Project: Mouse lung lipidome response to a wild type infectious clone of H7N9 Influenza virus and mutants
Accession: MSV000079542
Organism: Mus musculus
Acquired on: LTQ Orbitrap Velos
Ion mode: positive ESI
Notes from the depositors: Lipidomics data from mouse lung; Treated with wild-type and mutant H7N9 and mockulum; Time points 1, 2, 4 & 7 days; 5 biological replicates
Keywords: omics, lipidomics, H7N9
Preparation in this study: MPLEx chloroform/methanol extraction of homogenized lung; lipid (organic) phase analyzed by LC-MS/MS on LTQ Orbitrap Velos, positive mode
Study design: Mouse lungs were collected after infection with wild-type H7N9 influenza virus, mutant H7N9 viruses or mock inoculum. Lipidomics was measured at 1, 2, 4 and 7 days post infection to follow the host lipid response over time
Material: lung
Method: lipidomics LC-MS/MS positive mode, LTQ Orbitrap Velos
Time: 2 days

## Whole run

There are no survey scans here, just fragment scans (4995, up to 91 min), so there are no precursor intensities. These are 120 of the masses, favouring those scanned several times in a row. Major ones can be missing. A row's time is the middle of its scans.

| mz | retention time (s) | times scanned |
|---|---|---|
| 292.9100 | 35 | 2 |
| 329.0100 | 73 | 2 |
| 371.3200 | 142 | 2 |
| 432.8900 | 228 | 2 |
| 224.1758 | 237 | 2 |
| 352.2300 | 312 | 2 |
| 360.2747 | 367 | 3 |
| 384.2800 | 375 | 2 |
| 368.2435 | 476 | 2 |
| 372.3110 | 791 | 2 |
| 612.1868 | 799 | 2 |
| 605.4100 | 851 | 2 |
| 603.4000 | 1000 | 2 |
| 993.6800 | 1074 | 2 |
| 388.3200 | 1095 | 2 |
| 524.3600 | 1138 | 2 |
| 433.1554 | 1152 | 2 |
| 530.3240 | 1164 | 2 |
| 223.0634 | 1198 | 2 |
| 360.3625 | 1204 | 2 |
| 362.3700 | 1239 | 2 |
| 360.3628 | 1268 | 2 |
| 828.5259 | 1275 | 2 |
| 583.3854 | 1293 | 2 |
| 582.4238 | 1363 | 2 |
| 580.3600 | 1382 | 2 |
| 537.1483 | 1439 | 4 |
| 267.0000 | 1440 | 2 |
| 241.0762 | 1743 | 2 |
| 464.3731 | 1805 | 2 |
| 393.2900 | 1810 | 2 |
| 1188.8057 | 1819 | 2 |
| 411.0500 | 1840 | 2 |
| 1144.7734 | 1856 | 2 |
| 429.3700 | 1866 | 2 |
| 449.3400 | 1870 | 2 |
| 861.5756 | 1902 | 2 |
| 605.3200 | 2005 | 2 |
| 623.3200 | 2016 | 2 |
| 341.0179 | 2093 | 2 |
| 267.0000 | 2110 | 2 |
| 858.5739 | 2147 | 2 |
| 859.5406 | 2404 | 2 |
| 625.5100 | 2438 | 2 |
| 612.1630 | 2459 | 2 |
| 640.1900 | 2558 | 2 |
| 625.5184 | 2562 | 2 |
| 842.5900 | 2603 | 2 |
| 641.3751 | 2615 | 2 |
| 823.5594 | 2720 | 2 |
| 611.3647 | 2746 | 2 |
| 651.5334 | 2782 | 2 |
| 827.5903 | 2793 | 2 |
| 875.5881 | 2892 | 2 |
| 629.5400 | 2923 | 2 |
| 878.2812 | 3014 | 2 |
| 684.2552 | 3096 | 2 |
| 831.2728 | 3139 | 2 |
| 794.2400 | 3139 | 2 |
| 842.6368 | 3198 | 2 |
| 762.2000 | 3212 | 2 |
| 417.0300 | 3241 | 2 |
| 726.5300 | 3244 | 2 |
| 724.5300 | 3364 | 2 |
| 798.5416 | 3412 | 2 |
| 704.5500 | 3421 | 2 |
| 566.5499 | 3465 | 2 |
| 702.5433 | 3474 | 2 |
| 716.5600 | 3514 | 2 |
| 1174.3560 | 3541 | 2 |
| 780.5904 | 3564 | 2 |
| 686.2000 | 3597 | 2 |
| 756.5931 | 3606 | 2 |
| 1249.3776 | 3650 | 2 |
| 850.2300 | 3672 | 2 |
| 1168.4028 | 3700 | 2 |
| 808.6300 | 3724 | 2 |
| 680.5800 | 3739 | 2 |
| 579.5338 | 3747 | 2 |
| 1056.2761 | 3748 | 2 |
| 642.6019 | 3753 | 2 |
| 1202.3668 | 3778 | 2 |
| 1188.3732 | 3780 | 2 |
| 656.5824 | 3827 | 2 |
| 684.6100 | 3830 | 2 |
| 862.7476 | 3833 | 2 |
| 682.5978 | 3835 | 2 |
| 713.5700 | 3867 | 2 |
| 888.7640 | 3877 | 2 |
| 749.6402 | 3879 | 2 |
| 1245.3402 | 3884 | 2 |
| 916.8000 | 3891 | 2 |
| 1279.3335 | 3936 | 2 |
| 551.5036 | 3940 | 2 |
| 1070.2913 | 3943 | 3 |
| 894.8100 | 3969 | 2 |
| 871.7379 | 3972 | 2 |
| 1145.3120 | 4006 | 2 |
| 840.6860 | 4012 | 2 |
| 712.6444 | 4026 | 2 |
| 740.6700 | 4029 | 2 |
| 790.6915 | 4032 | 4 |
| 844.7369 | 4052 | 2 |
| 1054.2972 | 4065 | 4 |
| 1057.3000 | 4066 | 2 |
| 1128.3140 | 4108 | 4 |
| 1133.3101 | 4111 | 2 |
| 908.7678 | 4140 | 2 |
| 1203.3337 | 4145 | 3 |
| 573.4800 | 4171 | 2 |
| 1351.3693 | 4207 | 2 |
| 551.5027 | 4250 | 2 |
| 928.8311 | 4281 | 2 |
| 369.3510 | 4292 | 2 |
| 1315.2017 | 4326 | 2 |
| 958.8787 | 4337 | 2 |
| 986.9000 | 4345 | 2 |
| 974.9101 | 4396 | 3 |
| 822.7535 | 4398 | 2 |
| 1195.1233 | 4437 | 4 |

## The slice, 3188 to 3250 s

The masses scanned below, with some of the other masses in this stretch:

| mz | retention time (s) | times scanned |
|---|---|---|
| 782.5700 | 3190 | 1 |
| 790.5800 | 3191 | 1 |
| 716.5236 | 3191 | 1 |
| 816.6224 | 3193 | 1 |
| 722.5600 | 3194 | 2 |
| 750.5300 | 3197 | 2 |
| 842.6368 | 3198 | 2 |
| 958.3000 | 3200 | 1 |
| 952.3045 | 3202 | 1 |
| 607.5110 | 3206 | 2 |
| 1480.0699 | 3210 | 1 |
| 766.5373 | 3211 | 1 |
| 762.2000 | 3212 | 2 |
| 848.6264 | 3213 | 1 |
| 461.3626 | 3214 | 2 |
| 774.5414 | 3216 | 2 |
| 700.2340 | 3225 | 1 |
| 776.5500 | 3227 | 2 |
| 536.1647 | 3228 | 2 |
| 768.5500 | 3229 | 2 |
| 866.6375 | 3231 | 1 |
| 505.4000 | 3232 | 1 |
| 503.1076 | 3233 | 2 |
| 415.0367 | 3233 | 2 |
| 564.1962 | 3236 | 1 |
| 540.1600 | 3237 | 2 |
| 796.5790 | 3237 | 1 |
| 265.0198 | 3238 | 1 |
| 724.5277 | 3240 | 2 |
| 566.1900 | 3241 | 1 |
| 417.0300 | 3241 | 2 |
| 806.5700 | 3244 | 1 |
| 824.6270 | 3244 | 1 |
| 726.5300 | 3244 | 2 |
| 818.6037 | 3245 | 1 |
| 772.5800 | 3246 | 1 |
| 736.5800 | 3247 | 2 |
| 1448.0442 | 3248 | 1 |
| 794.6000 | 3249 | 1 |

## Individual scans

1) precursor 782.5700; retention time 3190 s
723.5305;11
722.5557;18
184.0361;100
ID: Best ion formula, uncertain: C44H81NO8P+. Likely class: Glycerophospholipids.
Peak formulas, by exact mass: 723.5305 C42H76O7P+ loss of C2H5NO; 184.0361 C8H8O5+•

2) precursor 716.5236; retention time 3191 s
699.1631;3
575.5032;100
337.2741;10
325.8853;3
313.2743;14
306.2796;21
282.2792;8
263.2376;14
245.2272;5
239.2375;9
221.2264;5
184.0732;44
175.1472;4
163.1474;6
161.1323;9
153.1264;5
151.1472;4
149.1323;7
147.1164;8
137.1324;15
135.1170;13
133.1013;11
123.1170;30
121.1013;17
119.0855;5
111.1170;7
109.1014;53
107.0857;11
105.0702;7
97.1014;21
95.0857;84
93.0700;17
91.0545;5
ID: Ion formula C39H75NO8P+; adduct and structure open. Likely class: Glycerophospholipids.
Peak formulas, by exact mass: 575.5032 C37H67O4+; 337.2741 C21H37O3+; 313.2743 C19H37O3+; 306.2796 C20H36NO+; 282.2792 C18H36NO+; 263.2376 C18H31O+; 245.2272 C18H29+; 239.2375 C16H31O+; 221.2264 C16H29+; 184.0732 C5H15NO4P+; 163.1474 C12H19+; 161.1323 C12H17+; 149.1323 C11H17+; 147.1164 C11H15+; 137.1324 C10H17+; 135.1170 C10H15+; 133.1013 C10H13+; 123.1170 C9H15+; 121.1013 C9H13+; 119.0855 C9H11+; 111.1170 C8H15+; 109.1014 C8H13+; 107.0857 C8H11+; 105.0702 C8H9+; 97.1014 C7H13+; 95.0857 C7H11+; 93.0700 C7H9+; 91.0545 C7H7+

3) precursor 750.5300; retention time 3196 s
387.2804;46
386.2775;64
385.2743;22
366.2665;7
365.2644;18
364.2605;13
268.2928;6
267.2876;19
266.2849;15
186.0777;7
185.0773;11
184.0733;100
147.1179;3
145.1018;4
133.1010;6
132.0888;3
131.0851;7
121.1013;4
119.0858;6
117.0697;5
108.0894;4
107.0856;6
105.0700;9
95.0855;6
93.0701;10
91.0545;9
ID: Small ions: 133.1010 C10H13+, 131.0851 C10H11+, 119.0858 C9H11+, 117.0697 C9H9+, 107.0856 C8H11+, 105.0700 C8H9+, 95.0855 C7H11+, 93.0701 C7H9+, 91.0545 C7H7+. No formula scored well. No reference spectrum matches.

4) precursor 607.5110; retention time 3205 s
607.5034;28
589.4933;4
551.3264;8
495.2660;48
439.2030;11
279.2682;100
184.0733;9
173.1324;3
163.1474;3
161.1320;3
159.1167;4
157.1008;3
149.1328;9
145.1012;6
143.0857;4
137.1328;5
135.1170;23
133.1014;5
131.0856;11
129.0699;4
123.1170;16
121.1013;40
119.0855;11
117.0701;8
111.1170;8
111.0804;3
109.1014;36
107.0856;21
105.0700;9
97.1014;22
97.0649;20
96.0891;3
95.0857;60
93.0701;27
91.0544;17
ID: Best ion formula, uncertain: C41H67O3+.
Peak formulas, by exact mass: 607.5034 C41H67O3+ (precursor); 279.2682 C19H35O+; 149.1328 C11H17+; 145.1012 C11H13+; 137.1328 C10H17+; 135.1170 C10H15+; 133.1014 C10H13+; 131.0856 C10H11+; 123.1170 C9H15+; 121.1013 C9H13+; 119.0855 C9H11+; 117.0701 C9H9+; 111.1170 C8H15+; 109.1014 C8H13+; 107.0856 C8H11+; 105.0700 C8H9+; 97.1014 C7H13+; 97.0649 C6H9O+; 95.0857 C7H11+; 93.0701 C7H9+; 91.0544 C7H7+

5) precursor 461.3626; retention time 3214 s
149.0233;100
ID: Best ion formula, uncertain: C29H49O4+. Likely class: Benzene and substituted derivatives.
Peak formulas, by exact mass: 149.0233 C8H5O3+
Possible structures for C29H48O4 [M+H]+ (probability): 1-O-decyl 2-O-undecyl benzene-1,2-dicarboxylate, CCCCCCCCCCCOC(=O)c1ccccc1C(=O)OCCCCCCCCCC 0.13; 1-O-decyl 2-O-(9-methyldecyl) benzene-1,2-dicarboxylate, CCCCCCCCCCOC(=O)c1ccccc1C(=O)OCCCCCCCCC(C)C 0.06; 1-O-hexadecyl 2-O-(3-methylbutyl) benzene-1,2-dicarboxylate, CCCCCCCCCCCCCCCCOC(=O)c1ccccc1C(=O)OCCC(C)C 0.04; CCCCCCCCCCCCCCOC(=O)c1ccccc1C(=O)OC(C)CCC(C)C 0.04; 2-O-(8-methylnonyl) 1-O-undecyl benzene-1,2-dicarboxylate, CCCCCCCCCCCOC(=O)c1ccccc1C(=O)OCCCCCCCC(C)C 0.04; something else 0.69

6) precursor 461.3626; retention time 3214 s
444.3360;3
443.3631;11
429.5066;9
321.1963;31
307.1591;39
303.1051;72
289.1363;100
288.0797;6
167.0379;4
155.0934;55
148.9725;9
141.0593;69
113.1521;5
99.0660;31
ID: Best ion formula, uncertain: C29H49O4+. This scan alone may not settle the call. Much of the strong signal is not assigned to this ion.

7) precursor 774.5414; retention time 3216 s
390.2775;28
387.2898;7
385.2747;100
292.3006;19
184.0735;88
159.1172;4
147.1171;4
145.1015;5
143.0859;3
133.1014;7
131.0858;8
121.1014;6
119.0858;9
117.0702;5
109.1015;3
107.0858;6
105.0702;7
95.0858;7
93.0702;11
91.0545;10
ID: Ion formula C45H77NO7P+; adduct and structure open. Likely class: Glycerophospholipids.
Peak formulas, by exact mass: 390.2775 C20H41NO4P+; 387.2898 C25H39O3+; 385.2747 C25H37O3+; 292.3006 C20H38N+; 184.0735 C5H15NO4P+; 147.1171 C11H15+; 145.1015 C11H13+; 133.1014 C10H13+; 131.0858 C10H11+; 121.1014 C9H13+; 119.0858 C9H11+; 117.0702 C9H9+; 107.0858 C8H11+; 105.0702 C8H9+; 95.0858 C7H11+; 93.0702 C7H9+; 91.0545 C7H7+

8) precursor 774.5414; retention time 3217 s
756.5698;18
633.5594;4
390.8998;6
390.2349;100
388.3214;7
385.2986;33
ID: Ion formula C45H77NO7P+; adduct and structure open. Likely class: Glycerophospholipids. This scan alone may not settle the call.
Peak formulas, by exact mass: 633.5594 C44H73O2+; 388.3214 C25H42NO2+; 385.2986 C25H39NO2+•

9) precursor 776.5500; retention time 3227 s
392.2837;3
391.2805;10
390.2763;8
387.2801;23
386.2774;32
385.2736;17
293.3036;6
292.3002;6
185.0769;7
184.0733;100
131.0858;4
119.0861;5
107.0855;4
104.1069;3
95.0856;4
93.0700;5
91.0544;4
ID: Best ion formula, uncertain: C45H77NO7P+. What was isolated is the M+2 isotope of that ion.

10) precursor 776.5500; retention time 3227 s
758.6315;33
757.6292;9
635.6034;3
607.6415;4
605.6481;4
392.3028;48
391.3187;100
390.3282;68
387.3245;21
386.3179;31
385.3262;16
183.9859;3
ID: Best ion formula, uncertain: C45H77NO7P+. What was isolated is the M+2 isotope of that ion.

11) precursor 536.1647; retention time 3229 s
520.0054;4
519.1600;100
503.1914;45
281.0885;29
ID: Likely siloxane background ion. This scan alone may not settle the call.

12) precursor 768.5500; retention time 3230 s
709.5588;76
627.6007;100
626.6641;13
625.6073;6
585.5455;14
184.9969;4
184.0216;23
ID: Best ion formula, uncertain: C41H80NNaO8P+. This scan alone may not settle the call.

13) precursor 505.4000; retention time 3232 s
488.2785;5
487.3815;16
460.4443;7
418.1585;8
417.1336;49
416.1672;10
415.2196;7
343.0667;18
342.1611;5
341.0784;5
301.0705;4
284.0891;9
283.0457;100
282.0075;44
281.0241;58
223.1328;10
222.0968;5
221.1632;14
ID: Likely siloxane background ion. This scan alone may not settle the call.

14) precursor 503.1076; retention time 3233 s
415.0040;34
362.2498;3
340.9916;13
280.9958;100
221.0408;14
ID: Likely siloxane background ion. This scan alone may not settle the call.

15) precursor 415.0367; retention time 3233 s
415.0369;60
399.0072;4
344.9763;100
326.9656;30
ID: Likely inorganic or metal-containing ion.

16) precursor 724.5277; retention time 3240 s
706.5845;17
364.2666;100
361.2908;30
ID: Ion formula C41H75NO7P+; adduct and structure open. This scan alone may not settle the call.

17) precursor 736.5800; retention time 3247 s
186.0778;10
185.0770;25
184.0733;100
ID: A weak lead: PC O-32:0;O, C40H82NO8P, [M+H]+.
Peak formulas, by exact mass: 184.0733 C5H15NO4P+

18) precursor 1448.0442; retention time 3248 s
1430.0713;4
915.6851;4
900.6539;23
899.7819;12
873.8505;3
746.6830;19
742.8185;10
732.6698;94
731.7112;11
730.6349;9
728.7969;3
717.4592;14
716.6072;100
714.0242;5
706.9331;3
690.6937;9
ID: Best ion formula, uncertain: C82H149N2O14P2+. Another ion of the same compound would help confirm this. Much of the strong signal is not assigned to this ion.

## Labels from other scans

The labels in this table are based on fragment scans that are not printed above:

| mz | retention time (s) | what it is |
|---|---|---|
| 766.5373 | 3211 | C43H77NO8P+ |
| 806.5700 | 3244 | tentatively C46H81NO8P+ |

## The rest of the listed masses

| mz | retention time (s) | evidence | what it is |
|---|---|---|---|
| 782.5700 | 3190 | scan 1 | tentatively C44H81NO8P+ |
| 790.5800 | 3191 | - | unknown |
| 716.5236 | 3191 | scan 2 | C39H75NO8P+ |
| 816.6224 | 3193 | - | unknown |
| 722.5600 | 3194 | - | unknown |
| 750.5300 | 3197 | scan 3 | unknown |
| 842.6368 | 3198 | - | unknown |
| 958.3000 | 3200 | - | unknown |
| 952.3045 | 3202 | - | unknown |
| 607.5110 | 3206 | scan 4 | tentatively C41H67O3+ |
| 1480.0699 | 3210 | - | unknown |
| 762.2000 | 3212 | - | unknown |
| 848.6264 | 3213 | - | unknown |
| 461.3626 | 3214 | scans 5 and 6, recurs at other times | tentatively C29H49O4+ (perhaps background, or a peak's tail) |
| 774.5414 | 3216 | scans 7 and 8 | C45H77NO7P+ |
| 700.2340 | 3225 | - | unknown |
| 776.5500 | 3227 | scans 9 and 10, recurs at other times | perhaps an isotope peak of C45H77NO7P+ (perhaps background, or a peak's tail) |
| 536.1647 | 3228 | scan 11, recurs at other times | probably a siloxane background ion (perhaps background, or a peak's tail) |
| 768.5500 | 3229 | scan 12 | tentatively C41H80NNaO8P+ |
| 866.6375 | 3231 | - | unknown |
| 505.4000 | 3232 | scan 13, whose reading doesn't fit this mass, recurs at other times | unknown (perhaps background, or a peak's tail) |
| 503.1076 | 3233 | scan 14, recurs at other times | probably a siloxane background ion (perhaps background, or a peak's tail) |
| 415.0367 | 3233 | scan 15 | probably an inorganic or metal-containing ion |
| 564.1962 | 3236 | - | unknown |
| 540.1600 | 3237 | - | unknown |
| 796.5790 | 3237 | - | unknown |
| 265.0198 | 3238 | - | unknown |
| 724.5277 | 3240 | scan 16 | probably C41H75NO7P+ |
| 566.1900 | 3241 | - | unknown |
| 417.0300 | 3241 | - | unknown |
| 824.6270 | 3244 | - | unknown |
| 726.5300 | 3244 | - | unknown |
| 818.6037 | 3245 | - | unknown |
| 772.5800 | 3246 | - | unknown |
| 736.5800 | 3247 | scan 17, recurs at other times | tentatively PC O-32:0;O, C40H82NO8P [M+H]+ (perhaps background, or a peak's tail) |
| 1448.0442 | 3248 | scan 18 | tentatively C82H149N2O14P2+ (the spectrum may be mixed) |
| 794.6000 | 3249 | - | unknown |